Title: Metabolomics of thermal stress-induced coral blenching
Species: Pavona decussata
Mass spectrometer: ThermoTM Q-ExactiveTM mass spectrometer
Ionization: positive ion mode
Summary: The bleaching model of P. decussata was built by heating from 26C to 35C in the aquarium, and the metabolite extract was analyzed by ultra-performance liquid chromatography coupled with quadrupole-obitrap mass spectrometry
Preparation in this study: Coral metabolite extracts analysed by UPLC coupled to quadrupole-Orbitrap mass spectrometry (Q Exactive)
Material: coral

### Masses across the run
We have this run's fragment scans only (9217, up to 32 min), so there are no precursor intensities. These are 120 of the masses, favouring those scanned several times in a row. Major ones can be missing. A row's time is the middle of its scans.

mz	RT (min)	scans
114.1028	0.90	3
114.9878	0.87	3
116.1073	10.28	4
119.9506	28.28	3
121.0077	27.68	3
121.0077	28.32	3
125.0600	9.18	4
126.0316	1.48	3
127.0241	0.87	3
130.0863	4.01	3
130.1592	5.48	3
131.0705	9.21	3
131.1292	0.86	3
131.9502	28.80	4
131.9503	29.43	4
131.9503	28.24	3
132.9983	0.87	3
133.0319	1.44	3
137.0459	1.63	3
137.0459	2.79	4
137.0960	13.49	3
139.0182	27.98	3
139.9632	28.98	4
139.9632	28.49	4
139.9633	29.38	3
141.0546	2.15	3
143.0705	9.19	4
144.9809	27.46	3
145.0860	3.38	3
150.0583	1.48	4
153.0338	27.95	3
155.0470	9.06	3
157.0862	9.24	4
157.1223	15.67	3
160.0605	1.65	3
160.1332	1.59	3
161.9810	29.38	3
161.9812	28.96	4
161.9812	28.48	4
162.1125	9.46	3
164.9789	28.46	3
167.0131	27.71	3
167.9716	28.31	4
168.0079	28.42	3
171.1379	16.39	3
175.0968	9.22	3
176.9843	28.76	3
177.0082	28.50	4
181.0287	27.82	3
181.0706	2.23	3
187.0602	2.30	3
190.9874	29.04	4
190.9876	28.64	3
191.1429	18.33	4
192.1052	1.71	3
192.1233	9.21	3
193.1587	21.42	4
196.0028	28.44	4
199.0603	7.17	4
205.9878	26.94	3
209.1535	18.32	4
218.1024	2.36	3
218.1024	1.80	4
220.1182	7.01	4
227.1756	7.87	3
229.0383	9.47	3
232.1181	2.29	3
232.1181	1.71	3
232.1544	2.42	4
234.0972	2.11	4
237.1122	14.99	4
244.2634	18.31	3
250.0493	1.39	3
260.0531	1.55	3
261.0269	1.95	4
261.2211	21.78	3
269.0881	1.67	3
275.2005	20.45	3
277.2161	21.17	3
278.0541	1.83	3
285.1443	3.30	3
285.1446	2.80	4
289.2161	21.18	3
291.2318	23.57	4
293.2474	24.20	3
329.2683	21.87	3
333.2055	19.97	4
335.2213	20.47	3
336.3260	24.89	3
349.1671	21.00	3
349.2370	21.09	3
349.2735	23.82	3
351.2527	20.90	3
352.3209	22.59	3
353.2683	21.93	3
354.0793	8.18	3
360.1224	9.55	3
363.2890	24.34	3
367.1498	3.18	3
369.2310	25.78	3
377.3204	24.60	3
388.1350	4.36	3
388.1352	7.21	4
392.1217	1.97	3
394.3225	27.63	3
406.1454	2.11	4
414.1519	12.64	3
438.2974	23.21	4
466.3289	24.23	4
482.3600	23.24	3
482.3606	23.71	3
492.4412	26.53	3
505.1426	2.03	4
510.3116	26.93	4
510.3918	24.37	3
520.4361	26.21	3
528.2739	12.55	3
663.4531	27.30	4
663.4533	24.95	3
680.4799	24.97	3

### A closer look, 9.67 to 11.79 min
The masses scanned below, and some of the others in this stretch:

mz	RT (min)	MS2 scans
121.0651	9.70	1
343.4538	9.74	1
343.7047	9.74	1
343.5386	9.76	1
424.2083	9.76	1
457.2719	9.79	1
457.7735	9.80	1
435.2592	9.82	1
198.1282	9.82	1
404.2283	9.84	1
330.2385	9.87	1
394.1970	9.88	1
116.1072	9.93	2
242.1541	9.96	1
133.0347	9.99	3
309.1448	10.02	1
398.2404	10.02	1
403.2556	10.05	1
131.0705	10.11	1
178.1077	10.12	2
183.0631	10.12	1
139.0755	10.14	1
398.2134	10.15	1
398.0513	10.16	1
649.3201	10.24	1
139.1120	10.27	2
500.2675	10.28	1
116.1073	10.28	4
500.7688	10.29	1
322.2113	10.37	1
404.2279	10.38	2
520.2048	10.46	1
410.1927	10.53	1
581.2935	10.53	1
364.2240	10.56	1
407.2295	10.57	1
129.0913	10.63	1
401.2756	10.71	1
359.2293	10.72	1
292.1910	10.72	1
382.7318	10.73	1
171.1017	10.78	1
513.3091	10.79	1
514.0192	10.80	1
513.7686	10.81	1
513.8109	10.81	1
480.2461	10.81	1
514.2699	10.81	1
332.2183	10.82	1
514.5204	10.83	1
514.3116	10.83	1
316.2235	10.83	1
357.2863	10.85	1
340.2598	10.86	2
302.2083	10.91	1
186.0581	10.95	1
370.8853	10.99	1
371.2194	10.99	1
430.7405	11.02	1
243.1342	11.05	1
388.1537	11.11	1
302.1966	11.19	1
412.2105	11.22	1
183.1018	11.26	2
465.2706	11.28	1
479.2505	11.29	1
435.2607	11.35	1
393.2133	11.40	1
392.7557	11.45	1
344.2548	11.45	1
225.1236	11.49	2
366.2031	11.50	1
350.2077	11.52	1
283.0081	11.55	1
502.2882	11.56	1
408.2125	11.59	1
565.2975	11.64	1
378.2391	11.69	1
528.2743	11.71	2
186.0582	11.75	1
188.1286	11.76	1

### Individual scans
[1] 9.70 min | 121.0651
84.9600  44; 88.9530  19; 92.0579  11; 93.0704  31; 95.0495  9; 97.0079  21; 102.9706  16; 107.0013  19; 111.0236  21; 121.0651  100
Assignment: Best ion formula, uncertain: C8H9O+. The call may need more than this one scan.

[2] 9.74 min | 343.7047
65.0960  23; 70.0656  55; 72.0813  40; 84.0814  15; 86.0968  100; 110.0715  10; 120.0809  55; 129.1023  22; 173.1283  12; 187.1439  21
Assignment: Low-mass fragments fit 129.1023 C6H13N2O+, 120.0809 C8H10N+, 110.0715 C5H8N3+, 86.0968 C5H12N+, 84.0814 C5H10N+, 72.0813 C4H10N+, 70.0656 C4H8N+. Possible markers: 120.0809 (phenylalanine immonium), 86.0968 (leucine or isoleucine immonium), 84.0814 (lysine or pipecolate immonium). Formula: undetermined. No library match.

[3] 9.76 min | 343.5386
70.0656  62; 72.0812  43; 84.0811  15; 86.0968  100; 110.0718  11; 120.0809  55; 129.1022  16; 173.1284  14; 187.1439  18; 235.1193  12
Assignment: Low-mass fragments fit 120.0809 C8H10N+, 110.0718 C5H8N3+, 86.0968 C5H12N+, 84.0811 C5H10N+, 72.0812 C4H10N+, 70.0656 C4H8N+. Possible markers: 120.0809 (phenylalanine immonium), 86.0968 (leucine or isoleucine immonium), 70.0656 (proline immonium). Formula: undetermined. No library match.

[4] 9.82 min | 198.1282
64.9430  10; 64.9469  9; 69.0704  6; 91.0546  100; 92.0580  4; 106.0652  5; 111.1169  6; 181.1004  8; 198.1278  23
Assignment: Composition C14H16N+; not identified further. Confidence 1.00.
Annotated peaks:
  69.0704 = C5H9+
  91.0546 = C7H7+
  106.0652 = C7H8N+ (C7H8 lost)
  198.1278 = C14H16N+ (precursor)

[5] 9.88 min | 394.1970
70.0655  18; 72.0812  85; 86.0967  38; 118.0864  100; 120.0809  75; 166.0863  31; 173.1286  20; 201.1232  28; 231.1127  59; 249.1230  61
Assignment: Ion C19H28N3O6+, likely [M+H]+ of C19H27N3O6; structure open. Confidence 0.99.
Annotated peaks:
  70.0655 = C4H8N+
  72.0812 = C4H10N+
  86.0967 = C5H12N+
  118.0864 = C5H12NO2+
  120.0809 = C8H10N+
  166.0863 = C9H12NO2+
  173.1286 = C8H17N2O2+
  201.1232 = C9H17N2O3+
  231.1127 = C13H15N2O2+
  249.1230 = C13H17N2O3+
Chance of each structure for C19H27N3O6 [M+H]+:
  Glu-Phe-Val, CC(C)C(NC(=O)C(Cc1ccccc1)NC(=O)C(N)CCC(=O)O)C(=O)O, p=49%
  something else, p=51%

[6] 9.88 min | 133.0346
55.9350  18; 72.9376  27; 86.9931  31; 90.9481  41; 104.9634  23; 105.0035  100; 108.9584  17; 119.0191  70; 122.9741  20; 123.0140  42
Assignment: Probably not a sample metabolite as such: magnesium adduct ion, MgC3H9O4+. Confidence 0.97.

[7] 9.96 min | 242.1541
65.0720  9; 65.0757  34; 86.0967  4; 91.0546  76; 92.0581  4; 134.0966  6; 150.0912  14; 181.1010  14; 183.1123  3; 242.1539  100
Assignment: Composition C16H20NO+; not identified further. Confidence 1.00.
Annotated peaks:
  86.0967 = C5H12N+
  91.0546 = C7H7+
  134.0966 = C9H12N+
  150.0912 = C9H12NO+ (C7H8 lost)
  181.1010 = C14H13+ (C2H7NO lost)
  242.1539 = C16H20NO+ (precursor)

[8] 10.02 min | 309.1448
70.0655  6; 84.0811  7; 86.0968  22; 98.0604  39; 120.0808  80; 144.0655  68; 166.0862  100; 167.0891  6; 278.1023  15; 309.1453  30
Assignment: Ion C15H21N2O5+, likely [M+H]+ of C15H20N2O5; structure open. Confidence 0.99.
Annotated peaks:
  70.0655 = C4H8N+
  84.0811 = C5H10N+
  86.0968 = C5H12N+
  98.0604 = C5H8NO+
  120.0808 = C8H10N+
  144.0655 = C6H10NO3+
  166.0862 = C9H12NO2+
  278.1023 = C14H16NO5+ (CH5N lost)
  309.1453 = C15H21N2O5+ (precursor)
Chance of each structure for C15H20N2O5 [M+H]+:
  CNC(CCC(=O)NC(Cc1ccccc1)C(=O)O)C(=O)O (in silico), p=17%
  something else, p=83%

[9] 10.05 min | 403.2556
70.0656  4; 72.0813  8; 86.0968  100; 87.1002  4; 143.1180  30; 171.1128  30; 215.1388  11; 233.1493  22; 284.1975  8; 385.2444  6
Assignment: Ion C18H35N4O6+, likely [M+H]+ of C18H34N4O6; structure open. Confidence 0.98.
Annotated peaks:
  72.0813 = C4H10N+
  86.0968 = C5H12N+
  143.1180 = C7H15N2O+
  171.1128 = C8H15N2O2+
  215.1388 = C10H19N2O3+
  233.1493 = C10H21N2O4+
  284.1975 = C14H26N3O3+
  385.2444 = C18H33N4O5+ (H2O lost)

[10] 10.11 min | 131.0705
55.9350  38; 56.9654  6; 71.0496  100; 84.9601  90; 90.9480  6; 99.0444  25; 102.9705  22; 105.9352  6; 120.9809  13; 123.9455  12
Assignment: Best ion formula, uncertain: C6H11O3+. Much of the strong signal is not assigned to this ion.

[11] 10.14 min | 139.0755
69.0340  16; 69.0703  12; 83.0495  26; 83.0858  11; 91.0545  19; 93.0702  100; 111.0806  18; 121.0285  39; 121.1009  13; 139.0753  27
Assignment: Composition C8H11O2+; not identified further. Confidence 1.00.
Annotated peaks:
  69.0340 = C4H5O+ (C4H6O lost)
  69.0703 = C5H9+ (C3H2O2 lost)
  83.0495 = C5H7O+ (C3H4O lost)
  83.0858 = C6H11+ (C2O2 lost)
  91.0545 = C7H7+ (CH4O2 lost)
  93.0702 = C7H9+ (CH2O2 lost)
  111.0806 = C7H11O+ (CO lost)
  139.0753 = C8H11O2+ (precursor)

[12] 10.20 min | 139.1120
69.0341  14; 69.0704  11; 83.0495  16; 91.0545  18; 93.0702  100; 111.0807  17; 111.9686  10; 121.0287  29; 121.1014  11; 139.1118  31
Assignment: Composition C9H15O+; not identified further. Confidence 1.00.
Annotated peaks:
  69.0341 = C4H5O+ (C5H10 lost)
  69.0704 = C5H9+ (C4H6O lost)
  83.0495 = C5H7O+ (C4H8 lost)
  91.0545 = C7H7+
  93.0702 = C7H9+ (C2H6O lost)
  111.0807 = C7H11O+ (C2H4 lost)
  121.1014 = C9H13+ (H2O lost)
  139.1118 = C9H15O+ (precursor)

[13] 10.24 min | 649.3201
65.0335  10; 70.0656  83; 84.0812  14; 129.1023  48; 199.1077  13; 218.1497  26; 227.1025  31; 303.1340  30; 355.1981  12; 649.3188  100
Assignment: Low-mass fragments fit 129.1023 C6H13N2O+, 84.0812 C5H10N+, 70.0656 C4H8N+. Possible markers: 84.0812 (lysine or pipecolate immonium), 70.0656 (proline immonium). Formula: undetermined. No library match.

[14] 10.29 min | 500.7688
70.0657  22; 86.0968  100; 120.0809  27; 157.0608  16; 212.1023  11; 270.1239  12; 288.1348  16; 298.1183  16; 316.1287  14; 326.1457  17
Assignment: Low-mass fragments fit 157.0608 C6H9N2O3+, 120.0809 C8H10N+, 86.0968 C5H12N+, 70.0657 C4H8N+. Possible markers: 120.0809 (phenylalanine immonium), 86.0968 (leucine or isoleucine immonium), 70.0657 (proline immonium). Formula: undetermined. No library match.

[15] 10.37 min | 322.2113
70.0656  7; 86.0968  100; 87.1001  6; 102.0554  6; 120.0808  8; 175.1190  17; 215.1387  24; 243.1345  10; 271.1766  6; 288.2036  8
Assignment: Low-mass fragments fit 120.0808 C8H10N+, 102.0554 C4H8NO2+, 86.0968 C5H12N+, 70.0656 C4H8N+. Possible markers: 86.0968 (leucine or isoleucine immonium). Tentative formulas, best first: C17H28N3O3+, score 0.11. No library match.

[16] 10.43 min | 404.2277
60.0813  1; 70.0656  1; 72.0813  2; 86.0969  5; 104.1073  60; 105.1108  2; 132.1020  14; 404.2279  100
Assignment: Formula only (level 4): ion C19H34NO8+; adduct uncertain.

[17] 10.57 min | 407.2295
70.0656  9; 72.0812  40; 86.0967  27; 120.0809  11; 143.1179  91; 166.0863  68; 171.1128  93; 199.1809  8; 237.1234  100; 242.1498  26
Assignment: Ion C20H31N4O5+, likely [M+H]+ of C20H30N4O5; structure open. Confidence 1.00.
Annotated peaks:
  70.0656 = C4H8N+
  72.0812 = C4H10N+
  86.0967 = C5H12N+
  120.0809 = C8H10N+
  143.1179 = C7H15N2O+
  166.0863 = C9H12NO2+
  171.1128 = C8H15N2O2+
  199.1809 = C11H23N2O+
  237.1234 = C12H17N2O3+
  242.1498 = C11H20N3O3+

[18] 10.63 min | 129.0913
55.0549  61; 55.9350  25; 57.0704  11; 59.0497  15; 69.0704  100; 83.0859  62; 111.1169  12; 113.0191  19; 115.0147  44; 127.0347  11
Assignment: Ion C7H13O2+, likely [M+H]+ of C7H12O2; structure open. Confidence 0.96.
Annotated peaks:
  55.0549 = C4H7+ (C3H6O2 lost)
  57.0704 = C4H9+ (C3H4O2 lost)
  59.0497 = C3H7O+ (C4H6O lost)
  69.0704 = C5H9+ (C2H4O2 lost)
  83.0859 = C6H11+ (CH2O2 lost)

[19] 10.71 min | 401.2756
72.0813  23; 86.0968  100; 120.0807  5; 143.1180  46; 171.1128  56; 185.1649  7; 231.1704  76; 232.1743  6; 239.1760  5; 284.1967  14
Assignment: Ion C19H37N4O5+, likely [M+H]+ of C19H36N4O5; structure open. Confidence 0.99.
Annotated peaks:
  72.0813 = C4H10N+
  86.0968 = C5H12N+
  120.0807 = C8H10N+
  143.1180 = C7H15N2O+
  171.1128 = C8H15N2O2+
  185.1649 = C10H21N2O+
  231.1704 = C11H23N2O3+
  239.1760 = C13H23N2O2+
  284.1967 = C14H26N3O3+

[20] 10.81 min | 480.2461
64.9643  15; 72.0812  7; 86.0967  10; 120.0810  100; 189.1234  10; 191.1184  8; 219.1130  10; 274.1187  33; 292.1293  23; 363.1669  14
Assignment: Ion C22H34N5O7+, likely [M+H]+ of C22H33N5O7; structure open. Confidence 0.97.
Annotated peaks:
  72.0812 = C4H10N+
  86.0967 = C5H12N+
  120.0810 = C8H10N+
  189.1234 = C8H17N2O3+
  191.1184 = C11H15N2O+
  219.1130 = C12H15N2O2+
  274.1187 = C14H16N3O3+
  292.1293 = C14H18N3O4+
  363.1669 = C17H23N4O5+

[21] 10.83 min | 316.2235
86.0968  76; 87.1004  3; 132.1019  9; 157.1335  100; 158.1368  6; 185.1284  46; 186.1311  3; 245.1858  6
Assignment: Ion C15H30N3O4+, likely [M+H]+ of C15H29N3O4; structure open. Confidence 1.00.
Annotated peaks:
  86.0968 = C5H12N+
  132.1019 = C6H14NO2+
  157.1335 = C8H17N2O+
  185.1284 = C9H17N2O2+
  245.1858 = C12H25N2O3+ (C3H5NO lost)
Chance of each structure for C15H29N3O4 [M+H]+:
  Ala-Ile-Ile, CCC(C)C(NC(=O)C(NC(=O)C(C)N)C(C)CC)C(=O)O, p=8%
  Ala-Ile-Leu, CCC(C)C(NC(=O)C(C)N)C(=O)NC(CC(C)C)C(=O)O, p=6%
  Ala-Leu-Ile, CCC(C)C(NC(=O)C(CC(C)C)NC(=O)C(C)N)C(=O)O, p=5%
  Ala-Leu-Leu, CC(C)CC(NC(=O)C(CC(C)C)NC(=O)C(C)N)C(=O)O, p=3%
  something else, p=78%

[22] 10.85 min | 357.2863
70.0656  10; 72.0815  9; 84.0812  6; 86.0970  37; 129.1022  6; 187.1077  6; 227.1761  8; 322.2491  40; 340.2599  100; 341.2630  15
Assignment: Composition C18H37N4O3+; not identified further. Confidence 0.96.
Annotated peaks:
  70.0656 = C4H8N+
  72.0815 = C4H10N+
  84.0812 = C5H10N+
  86.0970 = C5H12N+
  129.1022 = C6H13N2O+
  187.1077 = C8H15N2O3+
  227.1761 = C12H23N2O2+
  322.2491 = C18H32N3O2+ (H2O + NH3 lost)
  340.2599 = C18H34N3O3+ (NH3 lost)
Chance of each structure for C18H33N3O3 [M+NH4]+:
  O=C1CCCCCNC(=O)CCCCCNC(=O)CCCCCN1, p=10%
  3,6,9-tris(2-methylpropyl)-1,4,7-triazonane-2,5,8-trione, CC(C)CC1NC(=O)C(CC(C)C)NC(=O)C(CC(C)C)NC1=O (in silico), p=7%
  something else, p=83%

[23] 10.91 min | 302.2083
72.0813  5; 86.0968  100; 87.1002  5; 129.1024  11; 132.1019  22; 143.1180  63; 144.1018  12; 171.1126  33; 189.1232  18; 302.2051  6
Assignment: Ion C14H28N3O4+, likely [M+H]+ of C14H27N3O4; structure open. Confidence 0.96.
Annotated peaks:
  72.0813 = C4H10N+
  86.0968 = C5H12N+
  129.1024 = C6H13N2O+
  132.1019 = C6H14NO2+
  143.1180 = C7H15N2O+
  144.1018 = C7H14NO2+
  171.1126 = C8H15N2O2+
  189.1232 = C8H17N2O3+
  302.2051 = C14H28N3O4+ (precursor)
Chance of each structure for C14H27N3O4 [M+H]+:
  Gly-Ile-Ile, CCC(C)C(NC(=O)C(NC(=O)CN)C(C)CC)C(=O)O, p=17%
  Gly-Leu-Ile, CCC(C)C(NC(=O)C(CC(C)C)NC(=O)CN)C(=O)O, p=5%
  Gly-Ile-Leu, CCC(C)C(NC(=O)CN)C(=O)NC(CC(C)C)C(=O)O, p=4%
  something else, p=74%

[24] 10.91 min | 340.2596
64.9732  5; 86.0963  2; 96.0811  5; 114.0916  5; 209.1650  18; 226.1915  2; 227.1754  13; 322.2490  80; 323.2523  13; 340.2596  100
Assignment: Composition C18H34N3O3+; not identified further. Confidence 1.00.
Annotated peaks:
  96.0811 = C6H10N+
  114.0916 = C6H12NO+
  209.1650 = C12H21N2O+
  227.1754 = C12H23N2O2+
  322.2490 = C18H32N3O2+ (H2O lost)
  340.2596 = C18H34N3O3+ (precursor)

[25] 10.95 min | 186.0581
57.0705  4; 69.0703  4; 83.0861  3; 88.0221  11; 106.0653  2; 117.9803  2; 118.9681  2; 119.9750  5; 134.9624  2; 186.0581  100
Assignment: Low-mass fragments fit 106.0653 C7H8N+, 83.0861 C6H11+, 69.0703 C5H9+, 57.0705 C4H9+. Formula: undetermined. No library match.

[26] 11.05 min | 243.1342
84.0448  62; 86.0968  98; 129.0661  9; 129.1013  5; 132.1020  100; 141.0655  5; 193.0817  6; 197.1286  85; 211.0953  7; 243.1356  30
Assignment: Ion C11H19N2O4+, likely [M+H]+ of C11H18N2O4; structure open. Confidence 0.81. Likely class: Carboxylic acids and derivatives.
Annotated peaks:
  84.0448 = C4H6NO+
  86.0968 = C5H12N+
  129.0661 = C5H9N2O2+
  132.1020 = C6H14NO2+
  141.0655 = C6H9N2O2+
  197.1286 = C10H17N2O2+ (CH2O2 lost)
  243.1356 = C11H19N2O4+ (precursor)
Chance of each structure for C11H18N2O4 [M+H]+:
  3-(5-butan-2-yl-3,6-dioxopiperazin-2-yl)propanoic acid, CCC(C)C1NC(=O)C(CCC(=O)O)NC1=O, p=7%
  PyroglutamylIsoleucine, CCC(C)C(NC(=O)C1CCC(=O)N1)C(=O)O, p=6%
  Pyroglutamylleucine, CC(C)CC(NC(=O)C1CCC(=O)N1)C(=O)O, p=5%
  something else, p=82%

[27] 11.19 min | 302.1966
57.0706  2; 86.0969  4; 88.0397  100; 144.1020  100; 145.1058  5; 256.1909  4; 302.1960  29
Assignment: Ion C15H28NO5+, likely [M+H]+ of C15H27NO5; structure open. Confidence 0.82.
Annotated peaks:
  86.0969 = C5H12N+
  88.0397 = C3H6NO2+
  144.1020 = C7H14NO2+
  256.1909 = C14H26NO3+ (CH2O2 lost)
  302.1960 = C15H28NO5+ (precursor)

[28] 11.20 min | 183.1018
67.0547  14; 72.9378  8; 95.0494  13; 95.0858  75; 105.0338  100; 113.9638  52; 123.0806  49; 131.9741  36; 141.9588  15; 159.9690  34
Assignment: Composition C10H15O3+; not identified further. Confidence 0.99.
Annotated peaks:
  67.0547 = C5H7+
  95.0494 = C6H7O+ (C4H8O2 lost)
  95.0858 = C7H11+ (C3H4O3 lost)
  105.0338 = C7H5O+
  123.0806 = C8H11O+ (C2H4O2 lost)
Chance of each structure for C10H14O3 [M+H]+:
  3-oxaspiro[5.5]undecane-2,4-dione, O=C1CC2(CCCCC2)CC(=O)O1, p=24%
  something else, p=76%

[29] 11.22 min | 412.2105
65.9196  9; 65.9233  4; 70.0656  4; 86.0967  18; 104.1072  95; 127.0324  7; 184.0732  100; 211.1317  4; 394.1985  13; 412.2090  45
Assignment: Ion C17H35NO8P+, likely [M+H]+ of C17H34NO8P; structure open. Confidence 0.94.
Annotated peaks:
  70.0656 = C4H8N+
  86.0967 = C5H12N+
  104.1072 = C5H14NO+
  184.0732 = C5H15NO4P+
  394.1985 = C17H33NO7P+ (H2O lost)
  412.2090 = C17H35NO8P+ (precursor)

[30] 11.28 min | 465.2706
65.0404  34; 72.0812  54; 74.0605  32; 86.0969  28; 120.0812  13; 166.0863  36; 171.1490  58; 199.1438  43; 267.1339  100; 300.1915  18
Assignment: Ion C23H37N4O6+, likely [M+H]+ of C23H36N4O6; structure open. Confidence 0.99.
Annotated peaks:
  72.0812 = C4H10N+
  74.0605 = C3H8NO+
  86.0969 = C5H12N+
  120.0812 = C8H10N+
  166.0863 = C9H12NO2+
  171.1490 = C9H19N2O+
  199.1438 = C10H19N2O2+
  267.1339 = C13H19N2O4+
  300.1915 = C14H26N3O4+
Chance of each structure for C23H36N4O6 [M+H]+:
  CC(C)C(N)C(=O)NC(C(=O)NC(C(=O)NC(Cc1ccccc1)C(=O)O)C(C)O)C(C)C (in silico), p=12%
  something else, p=88%

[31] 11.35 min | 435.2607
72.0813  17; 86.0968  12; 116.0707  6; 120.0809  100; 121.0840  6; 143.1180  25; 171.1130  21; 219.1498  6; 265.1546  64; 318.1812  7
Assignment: Ion C22H35N4O5+, likely [M+H]+ of C22H34N4O5; structure open. Confidence 0.99.
Annotated peaks:
  72.0813 = C4H10N+
  86.0968 = C5H12N+
  116.0707 = C5H10NO2+
  120.0809 = C8H10N+
  143.1180 = C7H15N2O+
  171.1130 = C8H15N2O2+
  219.1498 = C13H19N2O+
  265.1546 = C14H21N2O3+
  318.1812 = C17H24N3O3+

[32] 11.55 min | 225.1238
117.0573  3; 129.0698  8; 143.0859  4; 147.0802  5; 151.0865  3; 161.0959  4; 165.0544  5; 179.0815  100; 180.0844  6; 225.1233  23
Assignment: Ion C11H17N2O3+, likely [M+H]+ of C11H16N2O3; structure open. Confidence 0.91.
Annotated peaks:
  129.0698 = C10H9+
  147.0802 = C10H11O+ (CH6N2O2 lost)
  165.0544 = C9H9O3+ (C2H8N2 lost)
  179.0815 = C9H11N2O2+ (C2H6O lost)
  225.1233 = C11H17N2O3+ (precursor)

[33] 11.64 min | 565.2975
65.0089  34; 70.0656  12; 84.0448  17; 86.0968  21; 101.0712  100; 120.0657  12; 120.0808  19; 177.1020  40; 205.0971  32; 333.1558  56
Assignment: Ion C26H41N6O8+, likely [M+H]+ of C26H40N6O8; structure open. Confidence 0.99. Likely class: Carboxylic acids and derivatives.
Annotated peaks:
  70.0656 = C4H8N+
  84.0448 = C4H6NO+
  86.0968 = C5H12N+
  101.0712 = C4H9N2O+
  120.0657 = C4H10NO3+
  120.0808 = C8H10N+
  177.1020 = C10H13N2O+
  205.0971 = C11H13N2O2+

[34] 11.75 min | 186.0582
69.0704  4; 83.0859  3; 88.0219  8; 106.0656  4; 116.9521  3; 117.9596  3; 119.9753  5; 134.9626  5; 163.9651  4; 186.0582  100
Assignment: Low-mass fragments fit 106.0656 C7H8N+, 83.0859 C6H11+, 69.0704 C5H9+. Formula: undetermined. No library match.

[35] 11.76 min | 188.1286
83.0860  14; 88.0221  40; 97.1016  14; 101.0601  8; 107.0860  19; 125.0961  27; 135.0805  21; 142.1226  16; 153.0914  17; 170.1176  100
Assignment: Ion C9H18NO3+, likely [M+H]+ of C9H17NO3; structure open. Confidence 0.94.
Annotated peaks:
  83.0860 = C6H11+
  97.1016 = C7H13+ (C2H5NO3 lost)
  101.0601 = C5H9O2+ (C4H9NO lost)
  107.0860 = C8H11+
  125.0961 = C8H13O+ (CH5NO2 lost)
  135.0805 = C9H11O+ (2 H2O + NH3 lost)
  142.1226 = C8H16NO+ (CH2O2 lost)
  153.0914 = C9H13O2+ (H2O + NH3 lost)
  170.1176 = C9H16NO2+ (H2O lost)
Chance of each structure for C9H17NO3 [M+H]+:
  9-amino-9-oxononanoic acid, NC(=O)CCCCCCCC(=O)O, p=52%
  8-amino-7-oxononanoic acid, CC(N)C(=O)CCCCCC(=O)O, p=7%
  8-amino-2-methyl-8-oxooctanoic acid, CC(CCCCCC(N)=O)C(=O)O, p=5%
  something else, p=36%

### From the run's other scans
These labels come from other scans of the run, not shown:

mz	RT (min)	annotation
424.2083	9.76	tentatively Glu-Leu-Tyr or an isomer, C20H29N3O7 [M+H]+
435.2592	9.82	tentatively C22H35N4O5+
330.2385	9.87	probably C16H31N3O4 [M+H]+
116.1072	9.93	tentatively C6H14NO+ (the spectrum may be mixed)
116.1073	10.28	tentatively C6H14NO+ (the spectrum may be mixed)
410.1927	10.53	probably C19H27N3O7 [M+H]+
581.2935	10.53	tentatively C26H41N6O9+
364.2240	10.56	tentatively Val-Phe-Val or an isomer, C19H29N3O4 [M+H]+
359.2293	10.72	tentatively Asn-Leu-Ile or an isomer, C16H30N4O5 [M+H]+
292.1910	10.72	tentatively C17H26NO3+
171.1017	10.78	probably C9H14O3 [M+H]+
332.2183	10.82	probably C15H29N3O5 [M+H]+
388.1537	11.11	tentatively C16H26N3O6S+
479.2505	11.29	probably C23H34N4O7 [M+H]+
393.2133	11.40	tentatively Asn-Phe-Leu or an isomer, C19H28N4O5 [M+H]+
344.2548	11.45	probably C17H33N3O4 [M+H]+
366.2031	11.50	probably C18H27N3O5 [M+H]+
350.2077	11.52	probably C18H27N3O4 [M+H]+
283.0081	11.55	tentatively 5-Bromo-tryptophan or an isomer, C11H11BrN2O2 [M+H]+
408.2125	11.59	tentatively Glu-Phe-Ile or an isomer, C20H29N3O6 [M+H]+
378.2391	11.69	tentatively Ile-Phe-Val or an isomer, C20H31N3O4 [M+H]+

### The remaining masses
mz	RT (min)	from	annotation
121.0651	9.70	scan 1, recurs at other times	tentatively C8H9O+ (perhaps background, or a peak's tail)
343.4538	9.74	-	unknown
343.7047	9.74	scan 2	unknown
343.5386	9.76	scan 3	unknown
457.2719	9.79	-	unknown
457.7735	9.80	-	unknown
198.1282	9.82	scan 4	C14H16N+
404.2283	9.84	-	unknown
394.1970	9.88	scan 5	probably C19H27N3O6 [M+H]+
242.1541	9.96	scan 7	C16H20NO+
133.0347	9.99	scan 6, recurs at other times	probably a magnesium adduct ion (perhaps background, or a peak's tail)
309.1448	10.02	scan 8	probably C15H20N2O5 [M+H]+
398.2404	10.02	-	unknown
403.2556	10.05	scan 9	probably C18H34N4O6 [M+H]+
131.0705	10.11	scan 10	tentatively C6H11O3+ (the spectrum may be mixed)
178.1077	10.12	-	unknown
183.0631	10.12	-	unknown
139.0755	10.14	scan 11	C8H11O2+
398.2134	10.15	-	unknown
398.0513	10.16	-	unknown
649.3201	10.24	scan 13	unknown
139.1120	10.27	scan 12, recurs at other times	C9H15O+ (perhaps background, or a peak's tail)
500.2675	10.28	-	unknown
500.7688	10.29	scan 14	unknown
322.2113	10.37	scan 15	unknown
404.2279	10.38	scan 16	C19H34NO8+
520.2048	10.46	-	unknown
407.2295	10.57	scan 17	probably C20H30N4O5 [M+H]+
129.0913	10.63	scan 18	probably C7H12O2 [M+H]+
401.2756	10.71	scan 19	probably C19H36N4O5 [M+H]+
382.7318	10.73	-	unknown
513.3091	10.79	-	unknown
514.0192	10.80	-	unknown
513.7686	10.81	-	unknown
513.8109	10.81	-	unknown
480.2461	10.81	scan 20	probably C22H33N5O7 [M+H]+
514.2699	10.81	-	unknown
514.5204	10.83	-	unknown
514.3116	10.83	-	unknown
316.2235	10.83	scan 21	probably C15H29N3O4 [M+H]+
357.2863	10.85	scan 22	C18H37N4O3+
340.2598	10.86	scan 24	C18H34N3O3+
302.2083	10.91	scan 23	probably C14H27N3O4 [M+H]+
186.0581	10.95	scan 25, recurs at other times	unknown (perhaps background, or a peak's tail)
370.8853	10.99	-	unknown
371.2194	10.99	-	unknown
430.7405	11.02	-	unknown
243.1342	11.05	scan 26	probably C11H18N2O4 [M+H]+
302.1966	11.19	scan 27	probably C15H27NO5 [M+H]+
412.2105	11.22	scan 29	probably C17H34NO8P [M+H]+
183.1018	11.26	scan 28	C10H15O3+
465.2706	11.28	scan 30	probably C23H36N4O6 [M+H]+
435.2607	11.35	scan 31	probably C22H34N4O5 [M+H]+
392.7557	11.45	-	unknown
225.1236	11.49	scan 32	probably C11H16N2O3 [M+H]+
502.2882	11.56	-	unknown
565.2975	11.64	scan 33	probably C26H40N6O8 [M+H]+
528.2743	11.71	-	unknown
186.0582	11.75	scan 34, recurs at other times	unknown (perhaps background, or a peak's tail)
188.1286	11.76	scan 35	probably C9H17NO3 [M+H]+